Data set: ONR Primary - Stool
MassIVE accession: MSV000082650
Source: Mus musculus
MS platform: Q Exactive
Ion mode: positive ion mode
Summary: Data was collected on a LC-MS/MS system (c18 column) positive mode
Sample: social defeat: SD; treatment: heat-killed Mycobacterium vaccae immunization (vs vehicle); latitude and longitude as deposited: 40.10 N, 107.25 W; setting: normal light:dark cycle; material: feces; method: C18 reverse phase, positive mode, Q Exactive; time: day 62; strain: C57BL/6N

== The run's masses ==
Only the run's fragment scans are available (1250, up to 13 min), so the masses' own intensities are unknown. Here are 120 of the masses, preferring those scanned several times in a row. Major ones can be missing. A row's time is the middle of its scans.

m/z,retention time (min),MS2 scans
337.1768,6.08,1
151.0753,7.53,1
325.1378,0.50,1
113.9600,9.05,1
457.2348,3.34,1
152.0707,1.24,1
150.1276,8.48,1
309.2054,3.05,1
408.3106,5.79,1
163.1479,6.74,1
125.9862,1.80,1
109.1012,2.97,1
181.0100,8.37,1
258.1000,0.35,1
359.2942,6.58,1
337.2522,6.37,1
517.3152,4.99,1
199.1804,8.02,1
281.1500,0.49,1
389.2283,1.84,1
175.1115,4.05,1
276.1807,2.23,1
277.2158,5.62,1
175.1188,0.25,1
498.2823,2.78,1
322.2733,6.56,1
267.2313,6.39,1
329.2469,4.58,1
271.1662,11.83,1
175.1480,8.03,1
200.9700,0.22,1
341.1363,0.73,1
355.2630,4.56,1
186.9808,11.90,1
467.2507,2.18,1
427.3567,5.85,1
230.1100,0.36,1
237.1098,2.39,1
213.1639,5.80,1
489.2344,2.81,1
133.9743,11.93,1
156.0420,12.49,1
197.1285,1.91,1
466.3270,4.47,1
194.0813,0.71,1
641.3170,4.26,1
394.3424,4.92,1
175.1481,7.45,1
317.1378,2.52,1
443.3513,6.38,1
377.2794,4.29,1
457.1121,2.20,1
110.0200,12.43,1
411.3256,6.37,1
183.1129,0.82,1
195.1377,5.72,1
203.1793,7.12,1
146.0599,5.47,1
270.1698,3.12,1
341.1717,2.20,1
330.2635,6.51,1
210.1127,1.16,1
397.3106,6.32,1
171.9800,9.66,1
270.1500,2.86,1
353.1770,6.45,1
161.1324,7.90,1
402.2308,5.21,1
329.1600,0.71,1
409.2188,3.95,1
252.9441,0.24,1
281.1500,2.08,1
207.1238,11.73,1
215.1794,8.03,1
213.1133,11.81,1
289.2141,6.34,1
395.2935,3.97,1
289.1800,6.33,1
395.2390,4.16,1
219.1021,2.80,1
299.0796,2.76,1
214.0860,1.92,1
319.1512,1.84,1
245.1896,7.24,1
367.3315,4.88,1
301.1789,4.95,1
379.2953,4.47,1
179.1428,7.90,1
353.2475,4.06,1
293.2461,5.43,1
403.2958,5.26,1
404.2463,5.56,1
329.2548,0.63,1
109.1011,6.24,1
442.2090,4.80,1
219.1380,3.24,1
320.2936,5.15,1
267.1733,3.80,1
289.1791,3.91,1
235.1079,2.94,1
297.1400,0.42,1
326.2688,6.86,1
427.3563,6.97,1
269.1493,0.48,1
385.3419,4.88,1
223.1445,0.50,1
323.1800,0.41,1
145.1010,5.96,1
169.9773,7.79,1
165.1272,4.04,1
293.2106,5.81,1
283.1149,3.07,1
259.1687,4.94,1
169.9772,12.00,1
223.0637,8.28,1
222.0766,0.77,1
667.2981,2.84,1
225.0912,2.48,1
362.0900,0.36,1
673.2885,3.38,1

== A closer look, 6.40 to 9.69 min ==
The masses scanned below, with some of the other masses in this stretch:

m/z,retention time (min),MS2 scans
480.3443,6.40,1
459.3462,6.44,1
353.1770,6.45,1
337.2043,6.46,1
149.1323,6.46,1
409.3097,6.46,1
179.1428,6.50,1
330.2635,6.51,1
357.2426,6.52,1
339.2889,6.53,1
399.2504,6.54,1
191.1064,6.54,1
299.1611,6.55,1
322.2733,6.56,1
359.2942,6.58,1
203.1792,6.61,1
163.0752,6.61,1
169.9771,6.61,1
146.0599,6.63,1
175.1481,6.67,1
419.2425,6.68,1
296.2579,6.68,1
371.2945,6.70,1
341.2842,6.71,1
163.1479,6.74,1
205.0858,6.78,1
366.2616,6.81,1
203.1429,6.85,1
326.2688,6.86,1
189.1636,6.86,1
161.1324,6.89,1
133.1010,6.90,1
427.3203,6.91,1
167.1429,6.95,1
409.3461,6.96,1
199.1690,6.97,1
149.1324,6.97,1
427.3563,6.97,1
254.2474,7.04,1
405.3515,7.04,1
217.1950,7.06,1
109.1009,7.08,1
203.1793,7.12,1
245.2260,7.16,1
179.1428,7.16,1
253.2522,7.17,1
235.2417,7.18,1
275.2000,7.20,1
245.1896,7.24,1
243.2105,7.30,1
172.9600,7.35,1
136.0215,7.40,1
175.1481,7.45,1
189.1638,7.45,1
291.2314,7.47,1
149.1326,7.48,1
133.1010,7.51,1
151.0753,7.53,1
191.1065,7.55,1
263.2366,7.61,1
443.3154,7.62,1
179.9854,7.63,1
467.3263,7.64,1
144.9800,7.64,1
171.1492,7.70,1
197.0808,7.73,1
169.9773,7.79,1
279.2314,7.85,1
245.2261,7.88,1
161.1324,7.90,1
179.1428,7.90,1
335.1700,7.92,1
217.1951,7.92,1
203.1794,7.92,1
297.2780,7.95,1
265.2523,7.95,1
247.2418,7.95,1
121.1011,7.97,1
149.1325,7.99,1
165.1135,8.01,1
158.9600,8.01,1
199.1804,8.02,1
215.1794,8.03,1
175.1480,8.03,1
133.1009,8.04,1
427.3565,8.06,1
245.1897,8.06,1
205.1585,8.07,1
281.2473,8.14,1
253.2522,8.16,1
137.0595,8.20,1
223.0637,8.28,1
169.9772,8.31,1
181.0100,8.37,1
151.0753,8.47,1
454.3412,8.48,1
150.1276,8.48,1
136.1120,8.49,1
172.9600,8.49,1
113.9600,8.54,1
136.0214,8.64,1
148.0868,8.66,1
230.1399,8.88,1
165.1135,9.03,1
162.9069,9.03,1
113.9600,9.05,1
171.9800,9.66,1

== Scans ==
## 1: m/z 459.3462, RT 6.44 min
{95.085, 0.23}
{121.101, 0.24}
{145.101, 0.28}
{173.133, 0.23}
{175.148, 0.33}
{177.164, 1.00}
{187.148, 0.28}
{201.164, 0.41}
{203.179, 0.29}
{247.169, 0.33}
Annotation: Likely formula C29H46O4 ([M+H]+, ion C29H47O4+). Estimated probability 0.97. Class: Prenol lipids.
Fragment ions: 247.169: C16H23O2+ | 203.179: C15H23+ | 201.164: C15H21+ | 187.148: C14H19+ | 177.164: C13H21+ | 175.148: C13H19+ | 173.133: C13H17+ | 145.101: C11H13+ | 121.101: C9H13+ | 95.085: C7H11+

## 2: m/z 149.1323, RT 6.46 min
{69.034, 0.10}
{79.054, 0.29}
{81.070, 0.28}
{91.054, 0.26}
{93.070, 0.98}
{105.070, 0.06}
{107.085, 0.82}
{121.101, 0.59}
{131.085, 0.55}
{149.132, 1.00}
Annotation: Composition C11H17+; not identified further. Estimated probability 1.00.
Fragment ions: 149.132: C11H17+ (precursor) | 121.101: C9H13+ (C2H4 lost) | 107.085: C8H11+ (C3H6 lost) | 105.070: C8H9+ (C3H8 lost) | 93.070: C7H9+ (C4H8 lost) | 91.054: C7H7+ (C4H10 lost) | 81.070: C6H9+ (C5H8 lost) | 79.054: C6H7+ (C5H10 lost)

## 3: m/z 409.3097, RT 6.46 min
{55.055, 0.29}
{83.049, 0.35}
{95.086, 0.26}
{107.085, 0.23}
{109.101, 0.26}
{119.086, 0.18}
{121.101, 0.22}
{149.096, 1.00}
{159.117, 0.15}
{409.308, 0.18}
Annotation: Best ion formula, uncertain: C28H41O2+. Estimated probability 0.75.
Fragment ions: 409.308: C28H41O2+ (precursor) | 159.117: C12H15+ | 149.096: C10H13O+ | 121.101: C9H13+ | 119.086: C9H11+ | 109.101: C8H13+ | 107.085: C8H11+ | 95.086: C7H11+ | 83.049: C5H7O+ | 55.055: C4H7+

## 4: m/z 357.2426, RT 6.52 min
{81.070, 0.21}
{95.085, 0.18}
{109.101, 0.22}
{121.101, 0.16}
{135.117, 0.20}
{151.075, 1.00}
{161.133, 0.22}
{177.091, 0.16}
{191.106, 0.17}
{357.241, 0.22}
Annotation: Composition C23H33O3+; not identified further. Estimated probability 0.99.
Fragment ions: 357.241: C23H33O3+ (precursor) | 191.106: C12H15O2+ | 177.091: C11H13O2+ | 161.133: C12H17+ | 151.075: C9H11O2+ | 135.117: C10H15+ | 121.101: C9H13+ | 109.101: C8H13+ | 95.085: C7H11+ | 81.070: C6H9+

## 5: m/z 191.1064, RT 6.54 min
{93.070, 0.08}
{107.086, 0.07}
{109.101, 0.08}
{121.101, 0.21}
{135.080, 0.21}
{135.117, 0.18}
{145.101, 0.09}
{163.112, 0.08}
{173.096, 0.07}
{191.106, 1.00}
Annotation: Composition C12H15O2+; not identified further. Estimated probability 1.00.
Fragment ions: 191.106: C12H15O2+ (precursor) | 173.096: C12H13O+ (H2O lost) | 163.112: C11H15O+ (CO lost) | 145.101: C11H13+ (CH2O2 lost) | 135.117: C10H15+ (C2O2 lost) | 135.080: C9H11O+ (C3H4O lost) | 121.101: C9H13+ (C3H2O2 lost) | 109.101: C8H13+ (C4H2O2 lost) | 107.086: C8H11+ (C4H4O2 lost) | 93.070: C7H9+ (C5H6O2 lost)

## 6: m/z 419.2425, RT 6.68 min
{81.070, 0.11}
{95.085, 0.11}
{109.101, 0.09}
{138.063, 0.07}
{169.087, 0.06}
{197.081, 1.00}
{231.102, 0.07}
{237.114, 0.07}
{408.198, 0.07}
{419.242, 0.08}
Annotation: Composition C24H35O6+; not identified further. Estimated probability 1.00. Class: Prenol lipids.
Fragment ions: 419.242: C24H35O6+ (precursor) | 231.102: C14H15O3+ | 197.081: C10H13O4+ | 169.087: C9H13O3+ | 109.101: C8H13+ | 95.085: C7H11+ | 81.070: C6H9+

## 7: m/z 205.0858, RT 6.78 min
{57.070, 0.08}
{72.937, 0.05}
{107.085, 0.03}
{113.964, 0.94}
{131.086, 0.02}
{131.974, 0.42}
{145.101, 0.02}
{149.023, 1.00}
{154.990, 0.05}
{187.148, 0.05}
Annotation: Likely Monobutyl phthalate, CCCCOC(=O)c1ccccc1C(=O)O (C12H14O4, [M+H-H2O]+). Much of the strong signal is not assigned to this ion.

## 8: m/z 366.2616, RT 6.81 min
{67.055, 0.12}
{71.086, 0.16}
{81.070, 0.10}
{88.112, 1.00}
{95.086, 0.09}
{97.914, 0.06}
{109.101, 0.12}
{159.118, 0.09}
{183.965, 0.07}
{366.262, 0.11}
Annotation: Best ion formula, uncertain: C21H36NO4+. This scan alone may not settle the call. Estimated probability 0.67.
Fragment ions: 366.262: C21H36NO4+ (precursor) | 159.118: C12H15+ | 109.101: C8H13+ | 95.086: C7H11+ | 88.112: C5H14N+ | 81.070: C6H9+ | 71.086: C5H11+ | 67.055: C5H7+

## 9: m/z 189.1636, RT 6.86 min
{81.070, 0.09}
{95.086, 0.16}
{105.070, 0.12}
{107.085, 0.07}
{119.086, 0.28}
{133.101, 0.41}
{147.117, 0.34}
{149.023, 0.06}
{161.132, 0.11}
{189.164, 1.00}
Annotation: Composition C14H21+; not identified further. Possibly formed in the source. Estimated probability 1.00.
Fragment ions: 189.164: C14H21+ (precursor) | 161.132: C12H17+ (C2H4 lost) | 147.117: C11H15+ (C3H6 lost) | 133.101: C10H13+ (C4H8 lost) | 119.086: C9H11+ (C5H10 lost) | 107.085: C8H11+ (C6H10 lost) | 105.070: C8H9+ (C6H12 lost) | 95.086: C7H11+ (C7H10 lost) | 81.070: C6H9+

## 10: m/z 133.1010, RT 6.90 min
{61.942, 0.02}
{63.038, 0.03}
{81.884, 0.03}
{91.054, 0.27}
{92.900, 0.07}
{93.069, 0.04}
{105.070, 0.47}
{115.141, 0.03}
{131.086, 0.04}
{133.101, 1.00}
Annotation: Composition C10H13+; not identified further. Estimated probability 1.00.
Fragment ions: 133.101: C10H13+ (precursor) | 105.070: C8H9+ (C2H4 lost) | 93.069: C7H9+ (C3H4 lost) | 91.054: C7H7+ (C3H6 lost)

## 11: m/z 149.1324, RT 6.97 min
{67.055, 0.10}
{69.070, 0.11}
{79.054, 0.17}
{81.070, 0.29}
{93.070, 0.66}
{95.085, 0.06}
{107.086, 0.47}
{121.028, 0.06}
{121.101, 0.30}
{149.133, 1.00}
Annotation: Composition C11H17+; not identified further. Possibly formed in the source. Estimated probability 1.00.
Fragment ions: 149.133: C11H17+ (precursor) | 121.101: C9H13+ (C2H4 lost) | 107.086: C8H11+ (C3H6 lost) | 95.085: C7H11+ (C4H6 lost) | 93.070: C7H9+ (C4H8 lost) | 81.070: C6H9+ (C5H8 lost) | 79.054: C6H7+ (C5H10 lost) | 69.070: C5H9+ (C6H8 lost) | 67.055: C5H7+ (C6H10 lost)

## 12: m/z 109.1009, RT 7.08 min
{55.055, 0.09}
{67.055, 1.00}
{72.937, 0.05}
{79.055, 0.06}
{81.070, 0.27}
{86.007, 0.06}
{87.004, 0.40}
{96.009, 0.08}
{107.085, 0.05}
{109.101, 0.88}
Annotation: Composition C8H13+; not identified further. Estimated probability 1.00.
Fragment ions: 109.101: C8H13+ (precursor) | 81.070: C6H9+ (C2H4 lost) | 79.055: C6H7+ (C2H6 lost) | 67.055: C5H7+ (C3H6 lost) | 55.055: C4H7+ (C4H6 lost)

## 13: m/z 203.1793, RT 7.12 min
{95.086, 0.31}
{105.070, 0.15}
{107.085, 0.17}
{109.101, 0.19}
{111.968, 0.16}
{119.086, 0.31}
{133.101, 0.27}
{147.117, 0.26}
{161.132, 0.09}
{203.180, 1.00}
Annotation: Composition C15H23+; not identified further. Estimated probability 1.00.
Fragment ions: 203.180: C15H23+ (precursor) | 161.132: C12H17+ (C3H6 lost) | 147.117: C11H15+ (C4H8 lost) | 133.101: C10H13+ (C5H10 lost) | 119.086: C9H11+ (C6H12 lost) | 109.101: C8H13+ (C7H10 lost) | 107.085: C8H11+ (C7H12 lost) | 105.070: C8H9+ (C7H14 lost) | 95.086: C7H11+

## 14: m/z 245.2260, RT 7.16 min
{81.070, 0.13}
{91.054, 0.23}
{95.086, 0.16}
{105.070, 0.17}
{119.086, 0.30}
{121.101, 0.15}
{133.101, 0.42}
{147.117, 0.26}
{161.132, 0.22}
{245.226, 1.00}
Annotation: Composition C18H29+; not identified further. Estimated probability 1.00.
Fragment ions: 245.226: C18H29+ (precursor) | 161.132: C12H17+ (C6H12 lost) | 147.117: C11H15+ (C7H14 lost) | 133.101: C10H13+ | 121.101: C9H13+ | 119.086: C9H11+ | 105.070: C8H9+ | 95.086: C7H11+ | 91.054: C7H7+ | 81.070: C6H9+

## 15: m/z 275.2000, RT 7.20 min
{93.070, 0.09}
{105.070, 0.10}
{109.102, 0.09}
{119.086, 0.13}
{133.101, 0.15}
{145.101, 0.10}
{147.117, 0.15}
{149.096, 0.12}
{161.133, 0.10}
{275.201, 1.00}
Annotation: Composition C18H27O2+; not identified further. Estimated probability 1.00.
Fragment ions: 275.201: C18H27O2+ (precursor) | 161.133: C12H17+ | 149.096: C10H13O+ | 147.117: C11H15+ | 145.101: C11H13+ | 133.101: C10H13+ | 119.086: C9H11+ | 109.102: C8H13+ | 105.070: C8H9+ | 93.070: C7H9+

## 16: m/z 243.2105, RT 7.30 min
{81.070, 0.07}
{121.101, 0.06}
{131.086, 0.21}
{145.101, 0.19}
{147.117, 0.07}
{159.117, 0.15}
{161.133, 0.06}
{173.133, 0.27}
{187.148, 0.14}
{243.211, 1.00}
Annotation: Composition C18H27+; not identified further. Estimated probability 1.00.
Fragment ions: 243.211: C18H27+ (precursor) | 187.148: C14H19+ (C4H8 lost) | 173.133: C13H17+ (C5H10 lost) | 161.133: C12H17+ (C6H10 lost) | 159.117: C12H15+ (C6H12 lost) | 147.117: C11H15+ (C7H12 lost) | 145.101: C11H13+ (C7H14 lost) | 131.086: C10H11+ | 121.101: C9H13+ | 81.070: C6H9+
Structure candidates for C18H28O [M+H-H2O]+, most likely first: CCC=CCC=CCC=CC=CC(O)CC=CCC (in silico): 4% | CCC=CCC=CC=CC(O)CC=CCC=CCC (in silico): 3% | CCC=CCC=CCC=CCC=CC=CC(O)CC (in silico): 3% | not listed: 90%

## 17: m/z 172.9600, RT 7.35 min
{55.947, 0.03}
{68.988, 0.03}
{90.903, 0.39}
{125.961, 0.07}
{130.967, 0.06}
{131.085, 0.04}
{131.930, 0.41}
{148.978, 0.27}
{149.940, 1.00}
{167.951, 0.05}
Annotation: Likely inorganic or metal-containing ion. Estimated probability 0.80.

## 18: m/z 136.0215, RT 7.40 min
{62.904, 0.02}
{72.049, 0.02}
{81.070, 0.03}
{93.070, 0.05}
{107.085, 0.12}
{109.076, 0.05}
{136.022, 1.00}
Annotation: Likely inorganic or metal-containing ion. This scan alone may not settle the call. Estimated probability 0.78.

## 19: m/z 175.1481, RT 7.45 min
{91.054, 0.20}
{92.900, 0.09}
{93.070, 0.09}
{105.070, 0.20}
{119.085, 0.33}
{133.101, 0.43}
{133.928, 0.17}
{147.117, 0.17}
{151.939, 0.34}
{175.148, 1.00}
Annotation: Composition C13H19+; not identified further. Estimated probability 1.00.
Fragment ions: 175.148: C13H19+ (precursor) | 147.117: C11H15+ (C2H4 lost) | 133.101: C10H13+ (C3H6 lost) | 119.085: C9H11+ (C4H8 lost) | 105.070: C8H9+ (C5H10 lost) | 93.070: C7H9+ (C6H10 lost) | 91.054: C7H7+ (C6H12 lost)

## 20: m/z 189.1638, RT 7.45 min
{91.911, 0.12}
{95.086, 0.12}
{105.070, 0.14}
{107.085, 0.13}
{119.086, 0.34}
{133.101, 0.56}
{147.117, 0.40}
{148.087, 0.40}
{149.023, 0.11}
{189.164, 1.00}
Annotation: Composition C14H21+; not identified further. Estimated probability 1.00.
Fragment ions: 189.164: C14H21+ (precursor) | 147.117: C11H15+ (C3H6 lost) | 133.101: C10H13+ (C4H8 lost) | 119.086: C9H11+ (C5H10 lost) | 107.085: C8H11+ (C6H10 lost) | 105.070: C8H9+ (C6H12 lost) | 95.086: C7H11+ (C7H10 lost)
Structure candidates for C14H22O [M+H-H2O]+, most likely first: C=C(C)C1CCC2(C)CCC(O)C=C2C1: 9% | CC1=CC2(C=CC(C)O2)C(C(C)C)CC1: 3% | 7,7-dimethyl-6-methylidenetricyclo[6.2.1.01,5]undecan-3-ol, C=C1C2CC(O)CC23CCC(C3)C1(C)C: 3% | not listed: 85%

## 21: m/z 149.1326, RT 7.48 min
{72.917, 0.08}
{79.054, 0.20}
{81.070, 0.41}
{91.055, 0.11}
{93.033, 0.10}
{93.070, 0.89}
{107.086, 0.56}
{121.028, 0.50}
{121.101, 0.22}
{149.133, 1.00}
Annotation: Composition C11H17+; not identified further. Estimated probability 1.00.
Fragment ions: 149.133: C11H17+ (precursor) | 121.101: C9H13+ (C2H4 lost) | 107.086: C8H11+ (C3H6 lost) | 93.070: C7H9+ (C4H8 lost) | 91.055: C7H7+ (C4H10 lost) | 81.070: C6H9+ (C5H8 lost) | 79.054: C6H7+ (C5H10 lost)

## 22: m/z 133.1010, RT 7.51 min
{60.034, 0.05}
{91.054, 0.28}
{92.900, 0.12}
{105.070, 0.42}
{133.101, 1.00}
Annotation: Composition C10H13+; not identified further. Estimated probability 1.00.
Fragment ions: 133.101: C10H13+ (precursor) | 105.070: C8H9+ (C2H4 lost) | 91.054: C7H7+ (C3H6 lost)

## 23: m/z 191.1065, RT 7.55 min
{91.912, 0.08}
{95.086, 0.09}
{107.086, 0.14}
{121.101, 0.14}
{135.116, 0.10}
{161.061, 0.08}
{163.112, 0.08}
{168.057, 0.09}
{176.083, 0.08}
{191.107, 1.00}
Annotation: Likely formula C12H14O2 ([M+H]+, ion C12H15O2+). Estimated probability 0.81.
Fragment ions: 191.107: C12H15O2+ (precursor) | 176.083: C11H12O2+• | 163.112: C11H15O+ (CO lost) | 135.116: C10H15+ (C2O2 lost) | 121.101: C9H13+ (C3H2O2 lost) | 107.086: C8H11+ (C4H4O2 lost) | 95.086: C7H11+ (C5H4O2 lost)
Structure candidates for C12H14O2 [M+H]+, most likely first: Benzyl trans-2-methyl-2-butenoate, CC=C(C)C(=O)OCc1ccccc1: 22% | 3,5a,6,6a,9a,9b-hexahydro-1H-pentaleno[1,2-c]oxepin-9-one, O=C1C=CC2CC3C=CCOCC3C12: 16% | not listed: 62%

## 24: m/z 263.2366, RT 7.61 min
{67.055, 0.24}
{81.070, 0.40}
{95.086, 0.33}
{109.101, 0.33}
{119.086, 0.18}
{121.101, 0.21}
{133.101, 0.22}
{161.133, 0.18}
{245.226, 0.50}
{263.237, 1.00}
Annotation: Composition C18H31O+; not identified further. Estimated probability 1.00. Class: Fatty Acyls.
Fragment ions: 263.237: C18H31O+ (precursor) | 245.226: C18H29+ (H2O lost) | 161.133: C12H17+ | 133.101: C10H13+ | 121.101: C9H13+ | 119.086: C9H11+ | 109.101: C8H13+ | 95.086: C7H11+ | 81.070: C6H9+ | 67.055: C5H7+

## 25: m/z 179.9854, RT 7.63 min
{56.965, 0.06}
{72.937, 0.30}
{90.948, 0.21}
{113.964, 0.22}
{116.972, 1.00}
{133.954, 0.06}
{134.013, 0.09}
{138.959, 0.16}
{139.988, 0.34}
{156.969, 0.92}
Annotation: Reads as iron adduct ion (FeC5H6N3O+). Estimated probability 0.97.

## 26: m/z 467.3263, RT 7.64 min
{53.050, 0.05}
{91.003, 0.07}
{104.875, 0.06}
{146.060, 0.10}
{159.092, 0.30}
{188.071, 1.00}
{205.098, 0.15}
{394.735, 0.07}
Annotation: Likely formula C29H42N2O3 ([M+H]+, ion C29H43N2O3+). Estimated probability 0.86. Class: Carboxylic acids and derivatives.
Fragment ions: 205.098: C11H13N2O2+ | 188.071: C11H10NO2+ | 159.092: C10H11N2+ | 146.060: C9H8NO+

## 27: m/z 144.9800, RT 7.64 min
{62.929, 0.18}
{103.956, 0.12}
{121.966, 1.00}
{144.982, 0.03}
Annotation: Likely inorganic or metal-containing ion. This scan alone may not settle the call. Estimated probability 0.78.

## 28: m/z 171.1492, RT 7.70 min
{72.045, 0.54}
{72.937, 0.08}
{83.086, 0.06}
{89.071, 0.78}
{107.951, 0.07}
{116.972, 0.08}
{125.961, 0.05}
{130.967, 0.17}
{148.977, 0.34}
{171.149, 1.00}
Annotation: [M+H]+ of C9H18N2O; best candidate, uncertain: 3-Cyclohexyl-1,1-dimethylurea, CN(C)C(=O)NC1CCCCC1. Estimated probability 0.57.
Fragment ions: 171.149: C9H19N2O+ (precursor) | 89.071: C3H9N2O+ (C6H10 lost) | 83.086: C6H11+ (C3H8N2O lost) | 72.045: C3H6NO+ (C6H13N lost)
Structure candidates for C9H18N2O [M+H]+, most likely first: 3-Cyclohexyl-1,1-dimethylurea, CN(C)C(=O)NC1CCCCC1: 57% | not listed: 43%

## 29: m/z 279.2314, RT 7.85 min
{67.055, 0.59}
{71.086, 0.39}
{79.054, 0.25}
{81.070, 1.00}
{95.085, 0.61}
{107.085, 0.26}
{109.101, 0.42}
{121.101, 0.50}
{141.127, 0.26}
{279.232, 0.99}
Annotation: Composition C18H31O2+; not identified further. Estimated probability 1.00. Class: Fatty Acyls.
Fragment ions: 279.232: C18H31O2+ (precursor) | 141.127: C9H17O+ | 121.101: C9H13+ | 109.101: C8H13+ | 107.085: C8H11+ | 95.085: C7H11+ | 81.070: C6H9+ | 79.054: C6H7+ | 71.086: C5H11+ | 67.055: C5H7+

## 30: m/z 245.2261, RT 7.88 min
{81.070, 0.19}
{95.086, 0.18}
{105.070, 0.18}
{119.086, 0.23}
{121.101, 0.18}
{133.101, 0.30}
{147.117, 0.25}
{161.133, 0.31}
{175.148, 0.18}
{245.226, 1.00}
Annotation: Composition C18H29+; not identified further. Possibly formed in the source. Estimated probability 1.00.
Fragment ions: 245.226: C18H29+ (precursor) | 175.148: C13H19+ (C5H10 lost) | 161.133: C12H17+ (C6H12 lost) | 147.117: C11H15+ (C7H14 lost) | 133.101: C10H13+ | 121.101: C9H13+ | 119.086: C9H11+ | 105.070: C8H9+ | 95.086: C7H11+ | 81.070: C6H9+

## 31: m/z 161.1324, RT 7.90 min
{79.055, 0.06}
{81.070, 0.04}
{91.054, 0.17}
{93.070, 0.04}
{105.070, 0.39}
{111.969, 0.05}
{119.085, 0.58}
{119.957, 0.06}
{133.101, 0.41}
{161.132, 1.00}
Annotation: Composition C12H17+; not identified further. Estimated probability 1.00.
Fragment ions: 161.132: C12H17+ (precursor) | 133.101: C10H13+ (C2H4 lost) | 119.085: C9H11+ (C3H6 lost) | 105.070: C8H9+ (C4H8 lost) | 93.070: C7H9+ (C5H8 lost) | 91.054: C7H7+ (C5H10 lost) | 81.070: C6H9+ (C6H8 lost) | 79.055: C6H7+ (C6H10 lost)

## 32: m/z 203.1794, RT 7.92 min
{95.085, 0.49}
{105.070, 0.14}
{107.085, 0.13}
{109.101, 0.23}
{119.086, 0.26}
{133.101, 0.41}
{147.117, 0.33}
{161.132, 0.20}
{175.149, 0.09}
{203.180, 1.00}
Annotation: Composition C15H23+; not identified further. Estimated probability 1.00.
Fragment ions: 203.180: C15H23+ (precursor) | 175.149: C13H19+ (C2H4 lost) | 161.132: C12H17+ (C3H6 lost) | 147.117: C11H15+ (C4H8 lost) | 133.101: C10H13+ (C5H10 lost) | 119.086: C9H11+ (C6H12 lost) | 109.101: C8H13+ (C7H10 lost) | 107.085: C8H11+ (C7H12 lost) | 105.070: C8H9+ (C7H14 lost) | 95.085: C7H11+

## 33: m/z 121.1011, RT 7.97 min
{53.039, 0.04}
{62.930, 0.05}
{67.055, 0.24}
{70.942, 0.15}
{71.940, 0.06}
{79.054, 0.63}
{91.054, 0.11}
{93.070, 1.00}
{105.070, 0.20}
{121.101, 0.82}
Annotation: Composition C9H13+; not identified further. Estimated probability 1.00.
Fragment ions: 121.101: C9H13+ (precursor) | 105.070: C8H9+ (CH4 lost) | 93.070: C7H9+ (C2H4 lost) | 91.054: C7H7+ (C2H6 lost) | 79.054: C6H7+ (C3H6 lost) | 67.055: C5H7+ (C4H6 lost) | 53.039: C4H5+ (C5H8 lost)

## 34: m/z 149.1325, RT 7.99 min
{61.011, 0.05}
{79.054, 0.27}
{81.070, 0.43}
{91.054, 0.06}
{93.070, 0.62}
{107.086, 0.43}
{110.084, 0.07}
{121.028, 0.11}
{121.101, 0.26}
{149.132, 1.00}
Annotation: Composition C11H17+; not identified further. Estimated probability 1.00.
Fragment ions: 149.132: C11H17+ (precursor) | 121.101: C9H13+ (C2H4 lost) | 107.086: C8H11+ (C3H6 lost) | 93.070: C7H9+ (C4H8 lost) | 91.054: C7H7+ (C4H10 lost) | 81.070: C6H9+ (C5H8 lost) | 79.054: C6H7+ (C5H10 lost)

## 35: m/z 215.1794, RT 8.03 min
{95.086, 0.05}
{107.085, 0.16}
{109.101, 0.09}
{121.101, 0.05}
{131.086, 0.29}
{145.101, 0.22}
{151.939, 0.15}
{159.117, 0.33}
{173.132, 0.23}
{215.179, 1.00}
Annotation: Composition C16H23+; not identified further. Estimated probability 1.00.
Fragment ions: 215.179: C16H23+ (precursor) | 173.132: C13H17+ (C3H6 lost) | 159.117: C12H15+ (C4H8 lost) | 145.101: C11H13+ (C5H10 lost) | 131.086: C10H11+ (C6H12 lost) | 121.101: C9H13+ (C7H10 lost) | 109.101: C8H13+ | 107.085: C8H11+ | 95.086: C7H11+

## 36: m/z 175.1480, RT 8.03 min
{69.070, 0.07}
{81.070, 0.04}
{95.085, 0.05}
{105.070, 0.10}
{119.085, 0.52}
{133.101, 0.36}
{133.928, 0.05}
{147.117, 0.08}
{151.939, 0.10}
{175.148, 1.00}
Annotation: Composition C13H19+; not identified further. Estimated probability 1.00.
Fragment ions: 175.148: C13H19+ (precursor) | 147.117: C11H15+ (C2H4 lost) | 133.101: C10H13+ (C3H6 lost) | 119.085: C9H11+ (C4H8 lost) | 105.070: C8H9+ (C5H10 lost) | 95.085: C7H11+ (C6H8 lost) | 81.070: C6H9+ (C7H10 lost) | 69.070: C5H9+

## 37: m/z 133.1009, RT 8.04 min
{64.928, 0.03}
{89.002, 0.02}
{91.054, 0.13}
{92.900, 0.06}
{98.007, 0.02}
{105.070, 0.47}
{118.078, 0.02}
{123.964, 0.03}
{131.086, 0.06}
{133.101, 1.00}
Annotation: Composition C10H13+; not identified further. Estimated probability 1.00.
Fragment ions: 133.101: C10H13+ (precursor) | 105.070: C8H9+ (C2H4 lost) | 91.054: C7H7+ (C3H6 lost)

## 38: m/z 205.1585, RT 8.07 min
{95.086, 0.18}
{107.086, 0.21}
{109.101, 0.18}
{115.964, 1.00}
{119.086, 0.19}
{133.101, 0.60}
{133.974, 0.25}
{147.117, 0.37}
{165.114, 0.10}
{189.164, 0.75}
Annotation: Composition C14H21O+; not identified further.

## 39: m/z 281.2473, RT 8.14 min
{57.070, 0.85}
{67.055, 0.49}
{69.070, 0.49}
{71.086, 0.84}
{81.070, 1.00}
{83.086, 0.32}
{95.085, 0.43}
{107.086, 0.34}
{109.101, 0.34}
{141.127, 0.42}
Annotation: Composition C18H33O2+; not identified further. Estimated probability 1.00.
Fragment ions: 141.127: C9H17O+ | 109.101: C8H13+ | 107.086: C8H11+ | 95.085: C7H11+ | 83.086: C6H11+ | 81.070: C6H9+ | 71.086: C5H11+ | 69.070: C5H9+ | 67.055: C5H7+ | 57.070: C4H9+

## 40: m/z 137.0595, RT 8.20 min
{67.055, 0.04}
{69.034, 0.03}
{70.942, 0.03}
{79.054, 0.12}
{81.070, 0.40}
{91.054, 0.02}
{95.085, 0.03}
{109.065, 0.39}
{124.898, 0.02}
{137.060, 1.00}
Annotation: Composition C8H9O2+; not identified further. Estimated probability 1.00.
Fragment ions: 137.060: C8H9O2+ (precursor) | 109.065: C7H9O+ (CO lost) | 91.054: C7H7+ (CH2O2 lost) | 81.070: C6H9+ (C2O2 lost) | 79.054: C6H7+ (C2H2O2 lost) | 69.034: C4H5O+ (C4H4O lost) | 67.055: C5H7+ (C3H2O2 lost)

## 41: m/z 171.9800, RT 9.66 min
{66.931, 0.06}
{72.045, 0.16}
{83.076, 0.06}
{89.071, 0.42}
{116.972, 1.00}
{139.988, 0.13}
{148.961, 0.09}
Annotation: No confident match or formula.

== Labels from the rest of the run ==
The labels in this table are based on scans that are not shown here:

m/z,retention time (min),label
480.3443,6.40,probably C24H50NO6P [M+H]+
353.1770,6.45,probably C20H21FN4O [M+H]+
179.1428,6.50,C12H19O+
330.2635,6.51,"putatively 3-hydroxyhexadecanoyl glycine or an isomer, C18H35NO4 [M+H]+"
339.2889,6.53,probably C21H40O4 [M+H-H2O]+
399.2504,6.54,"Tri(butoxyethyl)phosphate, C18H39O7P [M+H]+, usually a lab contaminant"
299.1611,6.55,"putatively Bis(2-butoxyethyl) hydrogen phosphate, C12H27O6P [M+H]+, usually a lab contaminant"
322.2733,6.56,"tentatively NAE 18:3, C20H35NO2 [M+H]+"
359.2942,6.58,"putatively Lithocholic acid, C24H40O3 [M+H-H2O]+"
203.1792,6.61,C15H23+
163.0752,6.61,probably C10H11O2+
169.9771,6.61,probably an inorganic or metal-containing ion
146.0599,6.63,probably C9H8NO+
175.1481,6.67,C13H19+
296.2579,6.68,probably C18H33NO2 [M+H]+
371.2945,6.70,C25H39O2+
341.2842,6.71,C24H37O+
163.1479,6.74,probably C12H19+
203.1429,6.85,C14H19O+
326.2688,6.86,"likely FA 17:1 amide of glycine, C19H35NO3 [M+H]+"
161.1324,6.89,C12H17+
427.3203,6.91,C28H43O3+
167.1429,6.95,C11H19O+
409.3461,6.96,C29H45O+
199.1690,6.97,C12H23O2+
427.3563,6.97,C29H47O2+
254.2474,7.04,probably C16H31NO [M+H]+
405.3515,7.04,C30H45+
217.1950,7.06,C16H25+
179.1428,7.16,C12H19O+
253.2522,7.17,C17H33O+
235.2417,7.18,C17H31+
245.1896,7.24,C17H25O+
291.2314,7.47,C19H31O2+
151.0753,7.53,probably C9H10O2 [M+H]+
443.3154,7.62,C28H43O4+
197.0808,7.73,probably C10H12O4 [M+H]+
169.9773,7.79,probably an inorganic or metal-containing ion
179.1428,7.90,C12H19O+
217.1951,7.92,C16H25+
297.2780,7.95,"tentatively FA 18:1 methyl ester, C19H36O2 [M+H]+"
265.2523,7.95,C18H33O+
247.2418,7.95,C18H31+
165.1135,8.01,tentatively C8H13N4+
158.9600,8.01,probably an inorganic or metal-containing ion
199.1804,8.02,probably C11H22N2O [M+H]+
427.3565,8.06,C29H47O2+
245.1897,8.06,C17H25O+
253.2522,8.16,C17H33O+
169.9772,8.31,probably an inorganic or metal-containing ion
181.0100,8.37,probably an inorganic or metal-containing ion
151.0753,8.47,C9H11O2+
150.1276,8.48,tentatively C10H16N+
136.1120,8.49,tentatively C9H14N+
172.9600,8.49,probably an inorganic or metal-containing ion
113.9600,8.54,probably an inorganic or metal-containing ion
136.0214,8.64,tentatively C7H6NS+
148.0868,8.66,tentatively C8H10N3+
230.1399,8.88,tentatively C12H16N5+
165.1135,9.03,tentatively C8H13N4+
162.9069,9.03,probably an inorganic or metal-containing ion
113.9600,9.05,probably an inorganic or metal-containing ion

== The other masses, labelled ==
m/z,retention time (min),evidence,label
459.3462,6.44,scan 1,probably C29H46O4 [M+H]+
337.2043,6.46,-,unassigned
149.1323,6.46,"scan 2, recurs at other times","C11H17+ (perhaps background, or a peak's tail)"
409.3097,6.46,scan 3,tentatively C28H41O2+
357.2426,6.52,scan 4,C23H33O3+
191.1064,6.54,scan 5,C12H15O2+
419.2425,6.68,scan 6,C24H35O6+
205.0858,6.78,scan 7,"likely Monobutyl phthalate, C12H14O4 [M+H-H2O]+ (the spectrum may be mixed), usually a lab contaminant"
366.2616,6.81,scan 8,tentatively C21H36NO4+
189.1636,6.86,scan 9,C14H21+
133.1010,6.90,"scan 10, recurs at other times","C10H13+ (perhaps background, or a peak's tail)"
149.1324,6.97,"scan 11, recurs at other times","C11H17+ (perhaps background, or a peak's tail)"
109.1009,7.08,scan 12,C8H13+
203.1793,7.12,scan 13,C15H23+
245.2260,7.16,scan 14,C18H29+
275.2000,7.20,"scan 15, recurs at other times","C18H27O2+ (perhaps background, or a peak's tail)"
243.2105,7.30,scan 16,C18H27+
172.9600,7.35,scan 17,probably an inorganic or metal-containing ion
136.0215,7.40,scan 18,probably an inorganic or metal-containing ion
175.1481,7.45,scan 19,C13H19+
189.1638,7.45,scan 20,C14H21+
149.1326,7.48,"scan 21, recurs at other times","C11H17+ (perhaps background, or a peak's tail)"
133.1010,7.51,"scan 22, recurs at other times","C10H13+ (perhaps background, or a peak's tail)"
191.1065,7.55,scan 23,probably C12H14O2 [M+H]+
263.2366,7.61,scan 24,C18H31O+
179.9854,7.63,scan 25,probably an iron adduct ion
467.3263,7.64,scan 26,probably C29H42N2O3 [M+H]+
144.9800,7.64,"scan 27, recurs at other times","probably an inorganic or metal-containing ion (perhaps background, or a peak's tail)"
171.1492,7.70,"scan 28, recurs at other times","tentatively 3-Cyclohexyl-1,1-dimethylurea, C9H18N2O [M+H]+ (perhaps background, or a peak's tail)"
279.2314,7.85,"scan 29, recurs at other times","C18H31O2+ (perhaps background, or a peak's tail)"
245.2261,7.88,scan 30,C18H29+
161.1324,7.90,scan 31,C12H17+
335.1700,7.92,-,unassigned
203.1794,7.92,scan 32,C15H23+
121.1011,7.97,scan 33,C9H13+
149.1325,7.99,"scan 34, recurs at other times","C11H17+ (perhaps background, or a peak's tail)"
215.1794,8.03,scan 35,C16H23+
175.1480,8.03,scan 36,C13H19+
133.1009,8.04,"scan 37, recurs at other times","C10H13+ (perhaps background, or a peak's tail)"
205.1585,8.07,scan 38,probably C14H21O+
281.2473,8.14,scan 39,C18H33O2+
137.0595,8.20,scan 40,C8H9O2+
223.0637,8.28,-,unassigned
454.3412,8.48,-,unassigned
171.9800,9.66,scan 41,unassigned